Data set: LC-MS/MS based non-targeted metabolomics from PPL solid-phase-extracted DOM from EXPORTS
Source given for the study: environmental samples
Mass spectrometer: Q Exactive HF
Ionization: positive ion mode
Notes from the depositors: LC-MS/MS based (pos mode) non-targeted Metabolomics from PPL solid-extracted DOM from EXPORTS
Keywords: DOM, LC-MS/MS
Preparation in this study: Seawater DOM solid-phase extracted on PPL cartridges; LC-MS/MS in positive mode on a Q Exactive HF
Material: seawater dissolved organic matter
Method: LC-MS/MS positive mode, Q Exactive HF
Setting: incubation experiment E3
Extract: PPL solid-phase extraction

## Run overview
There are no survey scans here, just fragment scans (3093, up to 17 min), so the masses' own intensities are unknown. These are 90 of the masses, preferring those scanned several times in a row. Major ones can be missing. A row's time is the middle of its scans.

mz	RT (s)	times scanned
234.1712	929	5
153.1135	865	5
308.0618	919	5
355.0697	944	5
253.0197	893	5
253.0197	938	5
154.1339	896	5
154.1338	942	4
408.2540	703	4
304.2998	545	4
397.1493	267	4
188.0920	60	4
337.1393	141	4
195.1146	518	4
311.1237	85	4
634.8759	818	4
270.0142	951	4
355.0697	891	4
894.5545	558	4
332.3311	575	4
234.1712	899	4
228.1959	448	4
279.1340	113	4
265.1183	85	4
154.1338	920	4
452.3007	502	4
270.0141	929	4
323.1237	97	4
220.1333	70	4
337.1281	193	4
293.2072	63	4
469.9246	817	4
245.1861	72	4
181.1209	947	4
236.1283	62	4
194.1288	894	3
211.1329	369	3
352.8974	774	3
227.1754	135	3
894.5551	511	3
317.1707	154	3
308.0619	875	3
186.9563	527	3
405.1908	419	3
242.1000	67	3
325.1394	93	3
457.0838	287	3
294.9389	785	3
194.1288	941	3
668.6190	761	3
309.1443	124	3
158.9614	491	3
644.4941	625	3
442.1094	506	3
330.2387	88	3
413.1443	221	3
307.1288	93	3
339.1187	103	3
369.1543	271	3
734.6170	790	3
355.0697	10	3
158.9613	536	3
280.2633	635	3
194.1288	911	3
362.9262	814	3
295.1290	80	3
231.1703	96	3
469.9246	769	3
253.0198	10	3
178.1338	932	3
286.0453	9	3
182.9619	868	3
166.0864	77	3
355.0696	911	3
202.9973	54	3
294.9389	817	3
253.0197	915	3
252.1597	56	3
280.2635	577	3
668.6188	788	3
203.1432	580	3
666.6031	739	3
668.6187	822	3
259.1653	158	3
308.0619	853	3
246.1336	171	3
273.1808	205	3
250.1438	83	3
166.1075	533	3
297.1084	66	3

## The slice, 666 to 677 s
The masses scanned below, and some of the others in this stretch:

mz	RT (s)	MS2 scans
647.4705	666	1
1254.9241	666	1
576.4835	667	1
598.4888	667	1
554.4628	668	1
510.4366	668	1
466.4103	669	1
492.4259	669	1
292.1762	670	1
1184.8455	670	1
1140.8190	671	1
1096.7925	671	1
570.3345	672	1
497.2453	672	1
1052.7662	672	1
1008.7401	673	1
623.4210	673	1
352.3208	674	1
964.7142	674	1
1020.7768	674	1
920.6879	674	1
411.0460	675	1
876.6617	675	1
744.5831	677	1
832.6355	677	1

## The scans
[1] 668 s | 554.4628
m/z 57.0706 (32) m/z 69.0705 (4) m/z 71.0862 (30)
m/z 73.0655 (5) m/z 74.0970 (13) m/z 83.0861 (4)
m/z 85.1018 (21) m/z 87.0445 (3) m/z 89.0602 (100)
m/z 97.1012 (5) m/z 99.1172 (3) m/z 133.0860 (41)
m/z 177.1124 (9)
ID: Tentatively CCCCCCCCCCCCCCCOCCOCCOCCOCCOCCOCCOCCO or a related isomer (C29H60O8, [M+NH4]+). Estimated probability 0.64. Class: Organooxygen compounds.
Annotated peaks: m/z 97.1012 C7H13+; m/z 85.1018 C6H13+; m/z 83.0861 C6H11+; m/z 73.0655 C4H9O+; m/z 71.0862 C5H11+; m/z 69.0705 C5H9+; m/z 57.0706 C4H9+

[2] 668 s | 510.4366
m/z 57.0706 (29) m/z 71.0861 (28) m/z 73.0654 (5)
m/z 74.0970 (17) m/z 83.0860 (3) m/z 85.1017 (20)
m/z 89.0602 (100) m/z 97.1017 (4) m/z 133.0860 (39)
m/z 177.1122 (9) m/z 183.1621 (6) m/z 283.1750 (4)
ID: Tentatively CCCCCCCCCCCCCCCOCCOCCOCCOCCOCCOCCO or a related isomer (C27H56O7, [M+NH4]+). Estimated probability 0.64. Class: Organooxygen compounds.
Annotated peaks: m/z 283.1750 C12H27O7+; m/z 97.1017 C7H13+; m/z 85.1017 C6H13+; m/z 73.0654 C4H9O+; m/z 71.0861 C5H11+; m/z 57.0706 C4H9+

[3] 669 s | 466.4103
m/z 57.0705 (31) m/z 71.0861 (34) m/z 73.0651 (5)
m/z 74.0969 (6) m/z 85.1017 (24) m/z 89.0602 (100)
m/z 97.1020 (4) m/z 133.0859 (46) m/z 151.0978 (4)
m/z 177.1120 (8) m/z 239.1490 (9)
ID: Tentatively CCCCCCCCCCCCCCCOCCOCCOCCOCCOCCO or a related isomer (C25H52O6, [M+NH4]+). Estimated probability 0.55. Class: Organooxygen compounds.
Annotated peaks: m/z 239.1490 C10H23O6+; m/z 151.0978 C6H15O4+; m/z 85.1017 C6H13+; m/z 73.0651 C4H9O+; m/z 71.0861 C5H11+; m/z 57.0705 C4H9+

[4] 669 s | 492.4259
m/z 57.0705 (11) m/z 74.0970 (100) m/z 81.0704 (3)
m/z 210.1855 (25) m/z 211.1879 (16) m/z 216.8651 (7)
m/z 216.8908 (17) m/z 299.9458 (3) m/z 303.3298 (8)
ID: Composition C27H58NO6+; not identified further. This ion alone may not settle the call. Estimated probability 0.96.
Annotated peaks: m/z 210.1855 C13H24NO+; m/z 74.0970 C4H12N+; m/z 57.0705 C4H9+

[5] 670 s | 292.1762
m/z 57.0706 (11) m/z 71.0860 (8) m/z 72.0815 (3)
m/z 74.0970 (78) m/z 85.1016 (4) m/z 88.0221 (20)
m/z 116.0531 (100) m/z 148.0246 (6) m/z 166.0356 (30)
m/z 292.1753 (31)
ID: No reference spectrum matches. Tentative formulas, best first: C14H30NOS2+, score 0.16. By mass alone: 74.0970 C4H12N+, 71.0860 C5H11+.

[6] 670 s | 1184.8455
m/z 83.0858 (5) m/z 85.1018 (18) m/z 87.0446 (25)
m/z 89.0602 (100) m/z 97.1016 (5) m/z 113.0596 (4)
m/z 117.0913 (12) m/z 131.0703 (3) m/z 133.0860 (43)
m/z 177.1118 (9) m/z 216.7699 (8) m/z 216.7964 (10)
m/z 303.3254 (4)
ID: Likely formula C58H118O22 ([M+NH4]+, ion C58H122NO22+). Estimated probability 0.73.
Annotated peaks: m/z 177.1118 C8H17O4+; m/z 133.0860 C6H13O3+; m/z 117.0913 C6H13O2+; m/z 97.1016 C7H13+; m/z 89.0602 C4H9O2+; m/z 87.0446 C4H7O2+; m/z 85.1018 C6H13+; m/z 83.0858 C6H11+
Candidates for C58H118O22 [M+NH4]+, with the chance of each: CCCCCCCCCCCCCCCCOCCOCCOCCOCCOCCOCCOCCOCCOCCOCCOCCOCCOCCOCCOCCOCCOCCOCCOCCOCCOCCO 0.21; none of these 0.79

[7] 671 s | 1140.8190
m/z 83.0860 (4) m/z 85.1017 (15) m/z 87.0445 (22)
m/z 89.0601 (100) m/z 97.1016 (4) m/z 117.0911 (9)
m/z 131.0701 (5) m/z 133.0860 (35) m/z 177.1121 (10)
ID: Tentatively Polyethylene glycol cetyl ether, CCCCCCCCCCCCCCCCOCCOCCOCCOCCOCCOCCOCCOCCOCCOCCOCCOCCOCCOCCOCCOCCOCCOCCOCCOCCO or a related isomer (C56H114O21, [M+NH4]+). Estimated probability 0.51.
Annotated peaks: m/z 177.1121 C8H17O4+; m/z 133.0860 C6H13O3+; m/z 131.0701 C6H11O3+; m/z 117.0911 C6H13O2+; m/z 97.1016 C7H13+; m/z 89.0601 C4H9O2+; m/z 87.0445 C4H7O2+; m/z 85.1017 C6H13+; m/z 83.0860 C6H11+
Candidates for C56H114O21 [M+NH4]+, with the chance of each: Polyethylene glycol cetyl ether, CCCCCCCCCCCCCCCCOCCOCCOCCOCCOCCOCCOCCOCCOCCOCCOCCOCCOCCOCCOCCOCCOCCOCCOCCOCCO 0.37; none of these 0.63

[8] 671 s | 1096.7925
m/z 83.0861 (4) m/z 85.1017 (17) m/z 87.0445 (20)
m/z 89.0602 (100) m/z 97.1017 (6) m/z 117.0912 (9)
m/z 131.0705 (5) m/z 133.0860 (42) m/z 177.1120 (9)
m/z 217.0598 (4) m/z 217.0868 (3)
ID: Tentatively CCCCCCCCCCCCCCCCOCCOCCOCCOCCOCCOCCOCCOCCOCCOCCOCCOCCOCCOCCOCCOCCOCCOCCOCCO or a related isomer (C54H110O20, [M+NH4]+). Estimated probability 0.51.
Annotated peaks: m/z 177.1120 C8H17O4+; m/z 133.0860 C6H13O3+; m/z 131.0705 C6H11O3+; m/z 117.0912 C6H13O2+; m/z 97.1017 C7H13+; m/z 89.0602 C4H9O2+; m/z 87.0445 C4H7O2+; m/z 85.1017 C6H13+; m/z 83.0861 C6H11+
Candidates for C54H110O20 [M+NH4]+, with the chance of each: CCCCCCCCCCCCCCCCOCCOCCOCCOCCOCCOCCOCCOCCOCCOCCOCCOCCOCCOCCOCCOCCOCCOCCOCCO 0.36; none of these 0.64

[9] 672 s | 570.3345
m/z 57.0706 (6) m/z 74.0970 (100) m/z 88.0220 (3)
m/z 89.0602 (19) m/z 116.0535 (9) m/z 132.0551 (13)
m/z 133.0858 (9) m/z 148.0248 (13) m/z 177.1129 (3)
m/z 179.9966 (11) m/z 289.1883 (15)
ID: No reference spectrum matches. No confident formula. By mass alone: 89.0602 C4H9O2+, 74.0970 C4H12N+.

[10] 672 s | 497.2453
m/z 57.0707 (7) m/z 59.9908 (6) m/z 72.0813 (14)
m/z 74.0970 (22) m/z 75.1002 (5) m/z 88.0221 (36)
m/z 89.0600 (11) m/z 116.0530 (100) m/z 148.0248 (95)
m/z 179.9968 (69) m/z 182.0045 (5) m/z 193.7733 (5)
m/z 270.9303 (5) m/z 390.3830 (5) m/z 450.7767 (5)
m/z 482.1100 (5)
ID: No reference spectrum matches. No confident formula. By mass alone: 89.0600 C4H9O2+, 74.0970 C4H12N+, 72.0813 C4H10N+.

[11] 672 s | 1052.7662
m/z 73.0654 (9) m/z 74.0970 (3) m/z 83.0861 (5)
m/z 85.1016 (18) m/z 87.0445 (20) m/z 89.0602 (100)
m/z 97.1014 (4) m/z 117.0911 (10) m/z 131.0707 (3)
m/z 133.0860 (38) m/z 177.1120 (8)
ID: Tentatively CCCCCCCCCCCCCCCCOCCOCCOCCOCCOCCOCCOCCOCCOCCOCCOCCOCCOCCOCCOCCOCCOCCOCCO or a related isomer (C52H106O19, [M+NH4]+). Estimated probability 0.68. Class: Organooxygen compounds.
Annotated peaks: m/z 177.1120 C8H17O4+; m/z 133.0860 C6H13O3+; m/z 117.0911 C6H13O2+; m/z 97.1014 C7H13+; m/z 89.0602 C4H9O2+; m/z 87.0445 C4H7O2+; m/z 85.1016 C6H13+; m/z 83.0861 C6H11+; m/z 73.0654 C4H9O+

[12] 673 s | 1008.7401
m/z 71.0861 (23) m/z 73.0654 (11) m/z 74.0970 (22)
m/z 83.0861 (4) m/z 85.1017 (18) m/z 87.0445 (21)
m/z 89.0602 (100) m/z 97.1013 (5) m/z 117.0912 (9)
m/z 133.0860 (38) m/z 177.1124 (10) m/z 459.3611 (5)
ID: Ion formula probably C50H106NO18+. Estimated probability 0.88. Class: Organooxygen compounds.
Annotated peaks: m/z 177.1124 C8H17O4+; m/z 133.0860 C6H13O3+; m/z 117.0912 C6H13O2+; m/z 97.1013 C7H13+; m/z 89.0602 C4H9O2+; m/z 87.0445 C4H7O2+; m/z 85.1017 C6H13+; m/z 83.0861 C6H11+; m/z 73.0654 C4H9O+; m/z 71.0861 C5H11+

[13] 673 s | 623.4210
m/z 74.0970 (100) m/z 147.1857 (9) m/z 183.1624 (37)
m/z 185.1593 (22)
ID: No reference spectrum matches. Tentative formulas, best first: C41H55N2O3+, score 0.40. By mass alone: 74.0970 C4H12N+.

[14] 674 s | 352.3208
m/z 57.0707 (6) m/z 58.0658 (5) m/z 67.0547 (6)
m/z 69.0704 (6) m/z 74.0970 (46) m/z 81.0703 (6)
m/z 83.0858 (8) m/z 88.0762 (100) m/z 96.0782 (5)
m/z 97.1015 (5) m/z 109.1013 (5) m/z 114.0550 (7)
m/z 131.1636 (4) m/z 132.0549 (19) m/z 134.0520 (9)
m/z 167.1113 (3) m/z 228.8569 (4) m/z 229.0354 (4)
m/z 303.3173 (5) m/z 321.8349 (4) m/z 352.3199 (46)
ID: Likely formula C22H41NO2 ([M+H]+, ion C22H42NO2+). Estimated probability 0.78.
Annotated peaks: m/z 352.3199 C22H42NO2+ (precursor); m/z 114.0550 C5H8NO2+; m/z 109.1013 C8H13+; m/z 97.1015 C7H13+; m/z 88.0762 C4H10NO+; m/z 83.0858 C6H11+; m/z 81.0703 C6H9+; m/z 74.0970 C4H12N+; m/z 69.0704 C5H9+; m/z 67.0547 C5H7+; m/z 58.0658 C3H8N+; m/z 57.0707 C4H9+
Candidates for C22H41NO2 [M+H]+, with the chance of each: 1-morpholin-4-yloctadec-9-en-1-one, CCCCCCCCC=CCCCCCCCC(=O)N1CCOCC1 0.11; N-(4-oxobutyl)octadec-9-enamide, CCCCCCCCC=CCCCCCCCC(=O)NCCCC=O 0.05; N-(3-oxobutyl)octadec-9-enamide, CCCCCCCCC=CCCCCCCCC(=O)NCCC(C)=O 0.04; none of these 0.80

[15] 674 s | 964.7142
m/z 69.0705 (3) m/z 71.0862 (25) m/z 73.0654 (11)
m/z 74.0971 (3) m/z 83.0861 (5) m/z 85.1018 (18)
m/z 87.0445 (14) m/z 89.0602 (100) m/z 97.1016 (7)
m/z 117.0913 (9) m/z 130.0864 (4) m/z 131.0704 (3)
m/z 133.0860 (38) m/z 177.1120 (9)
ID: Likely formula C48H98O17 ([M+NH4]+, ion C48H102NO17+). Estimated probability 0.96.
Annotated peaks: m/z 177.1120 C8H17O4+; m/z 133.0860 C6H13O3+; m/z 117.0913 C6H13O2+; m/z 97.1016 C7H13+; m/z 89.0602 C4H9O2+; m/z 87.0445 C4H7O2+; m/z 85.1018 C6H13+; m/z 83.0861 C6H11+; m/z 73.0654 C4H9O+; m/z 71.0862 C5H11+

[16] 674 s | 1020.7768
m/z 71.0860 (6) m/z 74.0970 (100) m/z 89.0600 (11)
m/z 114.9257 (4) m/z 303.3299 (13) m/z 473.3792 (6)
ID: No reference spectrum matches. No confident formula. By mass alone: 89.0600 C4H9O2+, 74.0970 C4H12N+, 71.0860 C5H11+.

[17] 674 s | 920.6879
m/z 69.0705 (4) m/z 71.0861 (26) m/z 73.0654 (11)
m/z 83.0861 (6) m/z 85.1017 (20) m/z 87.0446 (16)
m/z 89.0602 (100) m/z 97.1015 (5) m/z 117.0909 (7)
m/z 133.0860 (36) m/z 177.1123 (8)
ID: [M+NH4]+ of C46H94O16; probably CCCCCCCCCCCCCCCCOCCOCCOCCOCCOCCOCCOCCOCCOCCOCCOCCOCCOCCOCCOCCO or a near isomer. Estimated probability 0.74. Class: Organooxygen compounds.
Annotated peaks: m/z 177.1123 C8H17O4+; m/z 133.0860 C6H13O3+; m/z 117.0909 C6H13O2+; m/z 97.1015 C7H13+; m/z 89.0602 C4H9O2+; m/z 87.0446 C4H7O2+; m/z 85.1017 C6H13+; m/z 83.0861 C6H11+; m/z 73.0654 C4H9O+; m/z 71.0861 C5H11+

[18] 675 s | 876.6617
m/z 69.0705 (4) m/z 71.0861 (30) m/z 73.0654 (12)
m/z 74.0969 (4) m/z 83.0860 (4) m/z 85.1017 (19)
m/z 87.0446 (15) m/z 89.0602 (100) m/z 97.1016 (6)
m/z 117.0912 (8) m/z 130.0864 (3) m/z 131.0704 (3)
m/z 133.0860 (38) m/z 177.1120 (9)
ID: Tentatively CCCCCCCCCCCCCCCCOCCOCCOCCOCCOCCOCCOCCOCCOCCOCCOCCOCCOCCOCCO or a related isomer (C44H90O15, [M+NH4]+). Estimated probability 0.61. Class: Organooxygen compounds.
Annotated peaks: m/z 177.1120 C8H17O4+; m/z 133.0860 C6H13O3+; m/z 117.0912 C6H13O2+; m/z 97.1016 C7H13+; m/z 89.0602 C4H9O2+; m/z 87.0446 C4H7O2+; m/z 85.1017 C6H13+; m/z 73.0654 C4H9O+; m/z 71.0861 C5H11+; m/z 69.0705 C5H9+

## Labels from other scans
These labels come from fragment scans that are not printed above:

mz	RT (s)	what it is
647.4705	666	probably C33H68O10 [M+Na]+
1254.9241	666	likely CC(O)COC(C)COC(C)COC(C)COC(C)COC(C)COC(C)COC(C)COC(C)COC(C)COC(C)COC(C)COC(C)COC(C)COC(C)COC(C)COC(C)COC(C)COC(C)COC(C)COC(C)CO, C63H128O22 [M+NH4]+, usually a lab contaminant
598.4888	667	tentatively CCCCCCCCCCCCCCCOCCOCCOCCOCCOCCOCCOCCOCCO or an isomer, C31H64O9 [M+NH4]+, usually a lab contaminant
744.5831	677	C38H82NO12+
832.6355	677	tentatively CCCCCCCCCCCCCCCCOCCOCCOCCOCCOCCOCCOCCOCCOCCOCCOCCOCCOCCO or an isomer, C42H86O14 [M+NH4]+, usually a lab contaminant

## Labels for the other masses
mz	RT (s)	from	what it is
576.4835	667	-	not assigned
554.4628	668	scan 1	tentatively CCCCCCCCCCCCCCCOCCOCCOCCOCCOCCOCCOCCO or an isomer, C29H60O8 [M+NH4]+, usually a lab contaminant
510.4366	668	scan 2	tentatively CCCCCCCCCCCCCCCOCCOCCOCCOCCOCCOCCO or an isomer, C27H56O7 [M+NH4]+, usually a lab contaminant
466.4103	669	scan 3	tentatively CCCCCCCCCCCCCCCOCCOCCOCCOCCOCCO or an isomer, C25H52O6 [M+NH4]+, usually a lab contaminant
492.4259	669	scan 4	probably C27H58NO6+
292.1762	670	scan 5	not assigned
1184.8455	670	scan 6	probably C58H118O22 [M+NH4]+
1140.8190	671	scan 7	tentatively Polyethylene glycol cetyl ether or an isomer, C56H114O21 [M+NH4]+, usually a lab contaminant
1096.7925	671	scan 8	tentatively CCCCCCCCCCCCCCCCOCCOCCOCCOCCOCCOCCOCCOCCOCCOCCOCCOCCOCCOCCOCCOCCOCCOCCOCCO or an isomer, C54H110O20 [M+NH4]+, usually a lab contaminant
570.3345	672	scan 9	not assigned
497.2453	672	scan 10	not assigned
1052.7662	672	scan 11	tentatively CCCCCCCCCCCCCCCCOCCOCCOCCOCCOCCOCCOCCOCCOCCOCCOCCOCCOCCOCCOCCOCCOCCOCCO or an isomer, C52H106O19 [M+NH4]+, usually a lab contaminant
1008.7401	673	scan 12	tentatively C50H106NO18+
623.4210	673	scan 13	not assigned
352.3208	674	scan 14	probably C22H41NO2 [M+H]+
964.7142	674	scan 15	probably C48H98O17 [M+NH4]+
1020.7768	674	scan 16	not assigned
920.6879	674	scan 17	likely CCCCCCCCCCCCCCCCOCCOCCOCCOCCOCCOCCOCCOCCOCCOCCOCCOCCOCCOCCOCCO or an isomer, C46H94O16 [M+NH4]+, usually a lab contaminant
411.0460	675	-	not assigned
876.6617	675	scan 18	tentatively CCCCCCCCCCCCCCCCOCCOCCOCCOCCOCCOCCOCCOCCOCCOCCOCCOCCOCCOCCO or an isomer, C44H90O15 [M+NH4]+, usually a lab contaminant